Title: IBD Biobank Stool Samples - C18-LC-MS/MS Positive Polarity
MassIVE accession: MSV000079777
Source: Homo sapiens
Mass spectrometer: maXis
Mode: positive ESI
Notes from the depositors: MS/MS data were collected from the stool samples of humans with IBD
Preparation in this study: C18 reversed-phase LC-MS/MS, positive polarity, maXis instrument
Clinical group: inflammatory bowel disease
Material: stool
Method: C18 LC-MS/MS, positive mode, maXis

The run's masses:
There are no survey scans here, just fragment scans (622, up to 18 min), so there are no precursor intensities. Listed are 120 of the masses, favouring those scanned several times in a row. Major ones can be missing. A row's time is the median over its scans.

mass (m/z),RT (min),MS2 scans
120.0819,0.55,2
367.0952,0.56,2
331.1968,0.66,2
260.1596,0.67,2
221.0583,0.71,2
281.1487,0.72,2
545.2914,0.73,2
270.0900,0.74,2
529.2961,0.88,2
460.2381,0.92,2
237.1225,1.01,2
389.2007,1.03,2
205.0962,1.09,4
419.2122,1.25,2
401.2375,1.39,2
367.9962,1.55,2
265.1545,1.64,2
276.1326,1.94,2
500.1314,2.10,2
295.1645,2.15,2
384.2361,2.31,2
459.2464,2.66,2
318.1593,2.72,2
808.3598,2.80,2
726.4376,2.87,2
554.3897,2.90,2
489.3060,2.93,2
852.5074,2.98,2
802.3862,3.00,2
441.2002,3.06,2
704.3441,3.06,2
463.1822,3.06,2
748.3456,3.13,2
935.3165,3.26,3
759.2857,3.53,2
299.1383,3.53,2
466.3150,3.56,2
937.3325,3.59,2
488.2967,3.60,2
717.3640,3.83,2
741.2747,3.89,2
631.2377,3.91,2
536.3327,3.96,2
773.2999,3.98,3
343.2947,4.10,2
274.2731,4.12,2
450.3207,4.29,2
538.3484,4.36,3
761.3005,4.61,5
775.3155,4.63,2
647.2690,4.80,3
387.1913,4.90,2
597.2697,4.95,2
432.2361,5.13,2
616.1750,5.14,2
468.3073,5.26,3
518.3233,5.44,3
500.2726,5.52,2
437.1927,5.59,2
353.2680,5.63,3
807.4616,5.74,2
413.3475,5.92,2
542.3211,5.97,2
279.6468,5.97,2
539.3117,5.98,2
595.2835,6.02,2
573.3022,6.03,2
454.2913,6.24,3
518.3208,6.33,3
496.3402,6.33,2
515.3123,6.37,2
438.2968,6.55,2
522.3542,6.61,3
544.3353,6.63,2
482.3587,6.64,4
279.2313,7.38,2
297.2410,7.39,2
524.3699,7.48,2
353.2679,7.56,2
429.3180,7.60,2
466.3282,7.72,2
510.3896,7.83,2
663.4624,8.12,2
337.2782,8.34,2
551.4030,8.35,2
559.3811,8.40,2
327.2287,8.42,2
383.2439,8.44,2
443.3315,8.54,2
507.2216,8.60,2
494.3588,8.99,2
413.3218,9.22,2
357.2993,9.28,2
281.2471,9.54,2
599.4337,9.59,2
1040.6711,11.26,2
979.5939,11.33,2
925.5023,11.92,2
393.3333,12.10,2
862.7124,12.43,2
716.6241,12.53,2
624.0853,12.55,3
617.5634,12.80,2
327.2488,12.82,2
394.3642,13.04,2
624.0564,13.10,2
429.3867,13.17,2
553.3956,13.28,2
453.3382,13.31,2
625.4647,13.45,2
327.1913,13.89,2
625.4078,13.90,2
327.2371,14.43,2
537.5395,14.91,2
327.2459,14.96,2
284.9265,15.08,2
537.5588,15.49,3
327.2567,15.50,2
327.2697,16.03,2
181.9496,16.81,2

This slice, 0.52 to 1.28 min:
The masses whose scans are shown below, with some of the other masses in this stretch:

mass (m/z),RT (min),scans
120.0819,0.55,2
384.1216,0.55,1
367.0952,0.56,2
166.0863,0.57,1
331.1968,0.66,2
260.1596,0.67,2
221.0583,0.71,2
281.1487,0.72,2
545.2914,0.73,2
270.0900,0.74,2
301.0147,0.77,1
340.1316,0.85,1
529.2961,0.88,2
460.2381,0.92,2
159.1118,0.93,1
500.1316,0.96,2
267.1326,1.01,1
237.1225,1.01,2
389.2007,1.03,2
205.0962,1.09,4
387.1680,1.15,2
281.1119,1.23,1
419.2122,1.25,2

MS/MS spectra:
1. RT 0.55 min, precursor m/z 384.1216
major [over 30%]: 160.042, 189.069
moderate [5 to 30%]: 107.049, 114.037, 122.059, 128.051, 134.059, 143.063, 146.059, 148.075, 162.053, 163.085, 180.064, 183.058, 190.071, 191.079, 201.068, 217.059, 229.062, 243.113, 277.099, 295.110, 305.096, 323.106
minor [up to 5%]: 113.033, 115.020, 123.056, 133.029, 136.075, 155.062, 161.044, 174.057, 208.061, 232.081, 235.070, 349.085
Peaks explained: 163.085 C9H11N2O+, 160.042 C6H10NO2S+, 114.037 C5H8NS+, 107.049 C7H7O+. Tentatively amoxicilloic acid, CC1(C)SC(C(NC(=O)C(N)c2ccc(O)cc2)C(=O)O)NC1C(=O)O or a related isomer (C16H21N3O6S, [M+H]+). (p = 0.59)

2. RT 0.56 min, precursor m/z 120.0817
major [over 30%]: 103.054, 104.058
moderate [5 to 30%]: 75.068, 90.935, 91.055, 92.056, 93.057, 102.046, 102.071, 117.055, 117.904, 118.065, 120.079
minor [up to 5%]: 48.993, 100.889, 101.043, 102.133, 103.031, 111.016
Fragments with one fitting formula: 118.065 C8H8N+, 103.054 C8H7+, 91.055 C7H7+. Formula: undetermined. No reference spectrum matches.

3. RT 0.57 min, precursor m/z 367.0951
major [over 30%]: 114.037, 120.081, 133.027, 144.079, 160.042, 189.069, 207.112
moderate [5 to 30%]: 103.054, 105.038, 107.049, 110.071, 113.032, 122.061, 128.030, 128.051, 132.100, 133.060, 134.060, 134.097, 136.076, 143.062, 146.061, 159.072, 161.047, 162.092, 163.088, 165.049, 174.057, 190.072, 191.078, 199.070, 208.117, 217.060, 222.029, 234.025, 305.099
Tentative composition C16H19N2O6S+. This ion alone may not settle the call. (p = 0.69)

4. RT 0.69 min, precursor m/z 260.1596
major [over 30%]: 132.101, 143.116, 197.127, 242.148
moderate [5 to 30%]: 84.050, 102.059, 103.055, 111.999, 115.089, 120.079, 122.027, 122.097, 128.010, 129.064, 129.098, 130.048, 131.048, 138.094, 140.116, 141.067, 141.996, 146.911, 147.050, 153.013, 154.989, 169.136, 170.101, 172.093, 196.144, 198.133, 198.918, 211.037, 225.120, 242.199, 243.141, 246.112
Losses from the precursor: H2O to 242.148, CH2O2 + H2O to 196.144. Ion C11H22N3O4+, likely [M+H]+ of C11H21N3O4; structure open.

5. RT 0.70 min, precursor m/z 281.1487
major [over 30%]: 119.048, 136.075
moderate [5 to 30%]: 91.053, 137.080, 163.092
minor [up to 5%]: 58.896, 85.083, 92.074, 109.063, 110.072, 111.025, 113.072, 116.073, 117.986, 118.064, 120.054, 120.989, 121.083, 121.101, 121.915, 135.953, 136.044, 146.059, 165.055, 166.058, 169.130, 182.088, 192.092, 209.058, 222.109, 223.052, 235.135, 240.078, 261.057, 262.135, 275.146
Tyrosyl-Valine, CC(C)C(NC(=O)C(N)Cc1ccc(O)cc1)C(=O)O or a close isomer (C14H20N2O4, [M+H]+). (p = 0.91) Likely class: Carboxylic acids and derivatives.

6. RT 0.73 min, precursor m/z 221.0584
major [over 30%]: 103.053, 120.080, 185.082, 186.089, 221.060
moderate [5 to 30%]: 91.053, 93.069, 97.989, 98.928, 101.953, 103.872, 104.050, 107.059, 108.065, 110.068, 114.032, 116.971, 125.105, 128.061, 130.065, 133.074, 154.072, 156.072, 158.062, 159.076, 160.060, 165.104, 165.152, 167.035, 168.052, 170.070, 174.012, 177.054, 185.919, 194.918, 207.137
Losses from the precursor: HCl to 185.082. Fragments: 185.082 C10H9N4+, 170.070 C10H8N3+, 120.080 C8H10N+, 107.059 C6H7N2+, 104.050 C7H6N+, 103.053 C8H7+. Ion C10H10ClN4+, likely [M+H]+ of C10H9ClN4; structure open. Some main peaks are unassigned, so the spectrum may be mixed.

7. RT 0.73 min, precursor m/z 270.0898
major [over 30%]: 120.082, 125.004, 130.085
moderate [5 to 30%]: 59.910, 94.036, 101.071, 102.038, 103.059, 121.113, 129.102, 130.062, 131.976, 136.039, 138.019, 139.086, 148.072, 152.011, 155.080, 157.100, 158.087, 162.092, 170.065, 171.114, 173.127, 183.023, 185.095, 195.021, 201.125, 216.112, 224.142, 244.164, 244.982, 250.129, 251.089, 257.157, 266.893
Fragments with one fitting formula: 120.082 C8H10N+, 101.071 C4H9N2O+. Formula: undetermined. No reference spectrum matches.

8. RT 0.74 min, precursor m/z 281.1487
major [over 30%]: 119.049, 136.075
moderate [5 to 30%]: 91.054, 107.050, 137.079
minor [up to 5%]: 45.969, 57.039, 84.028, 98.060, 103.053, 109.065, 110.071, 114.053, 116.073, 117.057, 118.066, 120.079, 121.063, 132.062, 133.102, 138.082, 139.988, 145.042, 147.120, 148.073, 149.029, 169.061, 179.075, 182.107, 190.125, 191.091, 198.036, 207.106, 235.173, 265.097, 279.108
Tentatively Tyrosyl-Valine, CC(C)C(NC(=O)C(N)Cc1ccc(O)cc1)C(=O)O or a related isomer (C14H20N2O4, [M+H]+). (p = 0.50) Likely class: Carboxylic acids and derivatives.

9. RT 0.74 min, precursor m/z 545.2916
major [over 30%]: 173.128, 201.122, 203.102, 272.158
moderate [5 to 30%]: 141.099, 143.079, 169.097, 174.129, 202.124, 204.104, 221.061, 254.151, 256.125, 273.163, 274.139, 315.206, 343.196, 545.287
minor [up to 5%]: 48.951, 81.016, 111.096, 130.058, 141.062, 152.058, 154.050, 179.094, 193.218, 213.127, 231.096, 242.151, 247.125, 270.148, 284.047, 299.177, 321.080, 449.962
Assigned product ions: 272.158 C7H22N5O6+, 201.122 C9H17N2O3+, 173.128 C8H17N2O2+, 169.097 C8H13N2O2+. Ion C23H41N6O9+, likely [M+H]+ of C23H40N6O9; structure open. (p = 0.82). Likely class: Polypeptides.
Ranked candidates for C23H40N6O9 [M+H]+:
CC(NC(=O)C(NC(=O)C(N)C(C)O)C(C)C)C(=O)NC(C)C(=O)N1CCCC1C(=O)NC(CO)C(=O)O: 0.46
not listed: 0.54

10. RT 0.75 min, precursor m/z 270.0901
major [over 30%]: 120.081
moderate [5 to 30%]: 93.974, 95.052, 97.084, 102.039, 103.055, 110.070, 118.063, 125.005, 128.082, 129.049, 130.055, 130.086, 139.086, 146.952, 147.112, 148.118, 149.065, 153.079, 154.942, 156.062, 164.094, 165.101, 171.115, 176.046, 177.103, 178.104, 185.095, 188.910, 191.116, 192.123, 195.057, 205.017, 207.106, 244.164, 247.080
Fragments with one fitting formula: 120.081 C8H10N+, 103.055 C8H7+. Candidate ion formulas, none certain: C11H16N3O3S+, score 0.44. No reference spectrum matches.

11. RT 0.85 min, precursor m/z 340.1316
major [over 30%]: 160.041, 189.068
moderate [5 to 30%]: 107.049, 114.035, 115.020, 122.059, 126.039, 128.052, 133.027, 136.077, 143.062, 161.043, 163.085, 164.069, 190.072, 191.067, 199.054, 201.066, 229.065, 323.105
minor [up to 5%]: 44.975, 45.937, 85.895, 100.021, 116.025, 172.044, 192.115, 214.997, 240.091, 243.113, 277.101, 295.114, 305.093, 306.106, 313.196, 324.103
Losses from the precursor: NH3 to 323.105. Assigned product ions: 323.105 C15H19N2O4S+, 189.068 C7H13N2O2S+, 160.041 C6H10NO2S+, 107.049 C7H7O+. Tentatively CC1(C)SC(CNC(=O)C(N)c2ccc(O)cc2)NC1C(=O)O (C15H21N3O4S, [M+H]+). (p = 0.61). Likely class: Carboxylic acids and derivatives.
Ranked candidates for C15H21N3O4S [M+H]+:
CC1(C)SC(CNC(=O)C(N)c2ccc(O)cc2)NC1C(=O)O: 0.61
not listed: 0.39

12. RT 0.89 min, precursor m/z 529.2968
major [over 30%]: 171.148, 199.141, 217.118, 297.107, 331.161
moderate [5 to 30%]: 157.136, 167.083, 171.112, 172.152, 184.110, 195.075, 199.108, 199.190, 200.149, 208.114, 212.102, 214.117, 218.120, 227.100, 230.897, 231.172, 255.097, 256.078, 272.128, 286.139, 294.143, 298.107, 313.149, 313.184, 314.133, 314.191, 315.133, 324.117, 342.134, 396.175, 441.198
Fragment formulas: 331.161 C13H23N4O6+, 297.107 C13H17N2O6+, 199.108 C9H15N2O3+, 167.083 C8H11N2O2+. Ion C23H41N6O8+, likely [M+H]+ of C23H40N6O8; structure open. (p = 0.89). Likely class: Polypeptides.
Ranked candidates for C23H40N6O8 [M+H]+:
CC(C)C(N)C(=O)NC(C(=O)NC(CC(N)=O)C(=O)N1CCCC1C(=O)NC(C(=O)O)C(C)O)C(C)C (in silico): 0.14
not listed: 0.86

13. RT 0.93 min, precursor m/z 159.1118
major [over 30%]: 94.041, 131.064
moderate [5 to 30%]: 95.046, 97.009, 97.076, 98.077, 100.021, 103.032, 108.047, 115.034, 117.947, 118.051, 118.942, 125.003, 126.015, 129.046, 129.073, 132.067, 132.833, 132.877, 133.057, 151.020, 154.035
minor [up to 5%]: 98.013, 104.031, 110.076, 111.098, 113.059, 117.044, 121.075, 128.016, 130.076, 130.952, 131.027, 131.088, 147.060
Fragments with one fitting formula: 97.076 C5H9N2+. Formula: undetermined. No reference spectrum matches.

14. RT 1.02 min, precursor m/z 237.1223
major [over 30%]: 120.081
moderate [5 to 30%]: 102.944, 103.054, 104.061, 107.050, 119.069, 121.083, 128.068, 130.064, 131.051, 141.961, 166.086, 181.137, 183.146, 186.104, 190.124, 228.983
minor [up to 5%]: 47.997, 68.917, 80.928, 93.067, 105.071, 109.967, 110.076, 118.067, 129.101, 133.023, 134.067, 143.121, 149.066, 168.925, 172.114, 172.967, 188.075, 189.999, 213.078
Ion C12H17N2O3+, likely [M+H]+ of C12H16N2O3; structure open. (p = 0.94). Likely class: Carboxylic acids and derivatives.
Ranked candidates for C12H16N2O3 [M+H]+:
beta-Ala-Phe, NCCC(=O)NC(Cc1ccccc1)C(=O)O: 0.40
Ala-phe, CC(N)C(=O)NC(Cc1ccccc1)C(=O)O: 0.07
not listed: 0.53

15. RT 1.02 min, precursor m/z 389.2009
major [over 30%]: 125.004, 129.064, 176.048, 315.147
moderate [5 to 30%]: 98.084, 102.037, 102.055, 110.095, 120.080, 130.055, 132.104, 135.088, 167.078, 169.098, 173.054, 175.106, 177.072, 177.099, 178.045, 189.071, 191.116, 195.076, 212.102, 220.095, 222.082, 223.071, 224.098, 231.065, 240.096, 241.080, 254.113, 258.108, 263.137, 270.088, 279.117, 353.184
Fragments with one fitting formula: 173.054 C6H9N2O4+, 102.055 C4H8NO2+. Formula: undetermined. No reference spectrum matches.

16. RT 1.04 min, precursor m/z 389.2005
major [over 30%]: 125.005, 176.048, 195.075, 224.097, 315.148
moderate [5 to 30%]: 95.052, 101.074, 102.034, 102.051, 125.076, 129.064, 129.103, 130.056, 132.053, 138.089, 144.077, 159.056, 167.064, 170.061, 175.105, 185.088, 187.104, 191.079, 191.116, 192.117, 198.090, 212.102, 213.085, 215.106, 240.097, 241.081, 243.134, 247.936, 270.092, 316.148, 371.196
Fragments with one fitting formula: 129.103 C6H13N2O+, 102.034 C7H4N+. Formula: undetermined. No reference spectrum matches.

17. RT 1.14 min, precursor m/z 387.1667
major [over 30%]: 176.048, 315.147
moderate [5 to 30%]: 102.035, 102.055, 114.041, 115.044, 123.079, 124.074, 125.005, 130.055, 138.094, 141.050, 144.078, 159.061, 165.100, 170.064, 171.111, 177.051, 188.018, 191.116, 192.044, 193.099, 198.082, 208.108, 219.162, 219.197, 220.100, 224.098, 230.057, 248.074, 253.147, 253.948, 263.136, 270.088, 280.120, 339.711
Fragments with one fitting formula: 102.055 C4H8NO2+. Formula: undetermined. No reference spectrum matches.

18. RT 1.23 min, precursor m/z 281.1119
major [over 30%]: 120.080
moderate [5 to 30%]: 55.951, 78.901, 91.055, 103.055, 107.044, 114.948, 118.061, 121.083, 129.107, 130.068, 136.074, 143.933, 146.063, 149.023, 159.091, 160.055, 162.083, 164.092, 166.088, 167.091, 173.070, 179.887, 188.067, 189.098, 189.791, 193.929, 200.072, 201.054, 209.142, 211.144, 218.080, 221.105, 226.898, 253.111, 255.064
Tentative composition C13H17N2O5+. (p = 0.59). Likely class: Carboxylic acids and derivatives.
Ranked candidates for C13H16N2O5 [M+H]+:
H-phe-asp-oh, NC(Cc1ccccc1)C(=O)NC(CC(=O)O)C(=O)O: 0.16
Asp-Phe, NC(CC(=O)O)C(=O)NC(Cc1ccccc1)C(=O)O: 0.05
beta-aspartyl-phenylalanine, NC(CC(=O)NC(Cc1ccccc1)C(=O)O)C(=O)O: 0.05
not listed: 0.74

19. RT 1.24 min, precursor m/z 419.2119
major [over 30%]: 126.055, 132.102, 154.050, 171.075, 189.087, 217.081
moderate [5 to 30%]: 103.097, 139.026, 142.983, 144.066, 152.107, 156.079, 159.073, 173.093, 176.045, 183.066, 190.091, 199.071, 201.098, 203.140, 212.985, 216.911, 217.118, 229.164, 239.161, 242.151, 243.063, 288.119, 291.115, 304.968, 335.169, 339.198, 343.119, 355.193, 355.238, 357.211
Fragments with one fitting formula: 144.066 C6H10NO3+, 103.097 C3H11N4+. Formula: undetermined. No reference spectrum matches.

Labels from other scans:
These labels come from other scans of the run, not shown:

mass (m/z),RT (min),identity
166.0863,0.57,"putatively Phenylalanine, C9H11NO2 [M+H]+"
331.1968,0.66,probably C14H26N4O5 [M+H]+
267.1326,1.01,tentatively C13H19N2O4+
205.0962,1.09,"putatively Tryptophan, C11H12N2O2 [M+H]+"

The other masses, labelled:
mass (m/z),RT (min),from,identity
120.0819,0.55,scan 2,no label
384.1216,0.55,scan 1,"tentatively amoxicilloic acid or an isomer, C16H21N3O6S [M+H]+"
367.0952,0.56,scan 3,tentatively C16H19N2O6S+
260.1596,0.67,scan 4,probably C11H21N3O4 [M+H]+
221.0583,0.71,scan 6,probably C10H9ClN4 [M+H]+ (the spectrum may be mixed)
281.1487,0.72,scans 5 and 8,"Tyrosyl-Valine or an isomer, C14H20N2O4 [M+H]+"
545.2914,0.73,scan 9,probably C23H40N6O9 [M+H]+
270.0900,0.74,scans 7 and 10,no label
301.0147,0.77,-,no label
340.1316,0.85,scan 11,"tentatively CC1(C)SC(CNC(=O)C(N)c2ccc(O)cc2)NC1C(=O)O, C15H21N3O4S [M+H]+"
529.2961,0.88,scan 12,probably C23H40N6O8 [M+H]+
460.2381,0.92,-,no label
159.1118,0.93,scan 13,no label
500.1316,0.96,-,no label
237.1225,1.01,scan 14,probably C12H16N2O3 [M+H]+
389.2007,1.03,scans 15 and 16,no label
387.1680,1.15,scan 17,no label
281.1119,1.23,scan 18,tentatively C13H17N2O5+
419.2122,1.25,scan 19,no label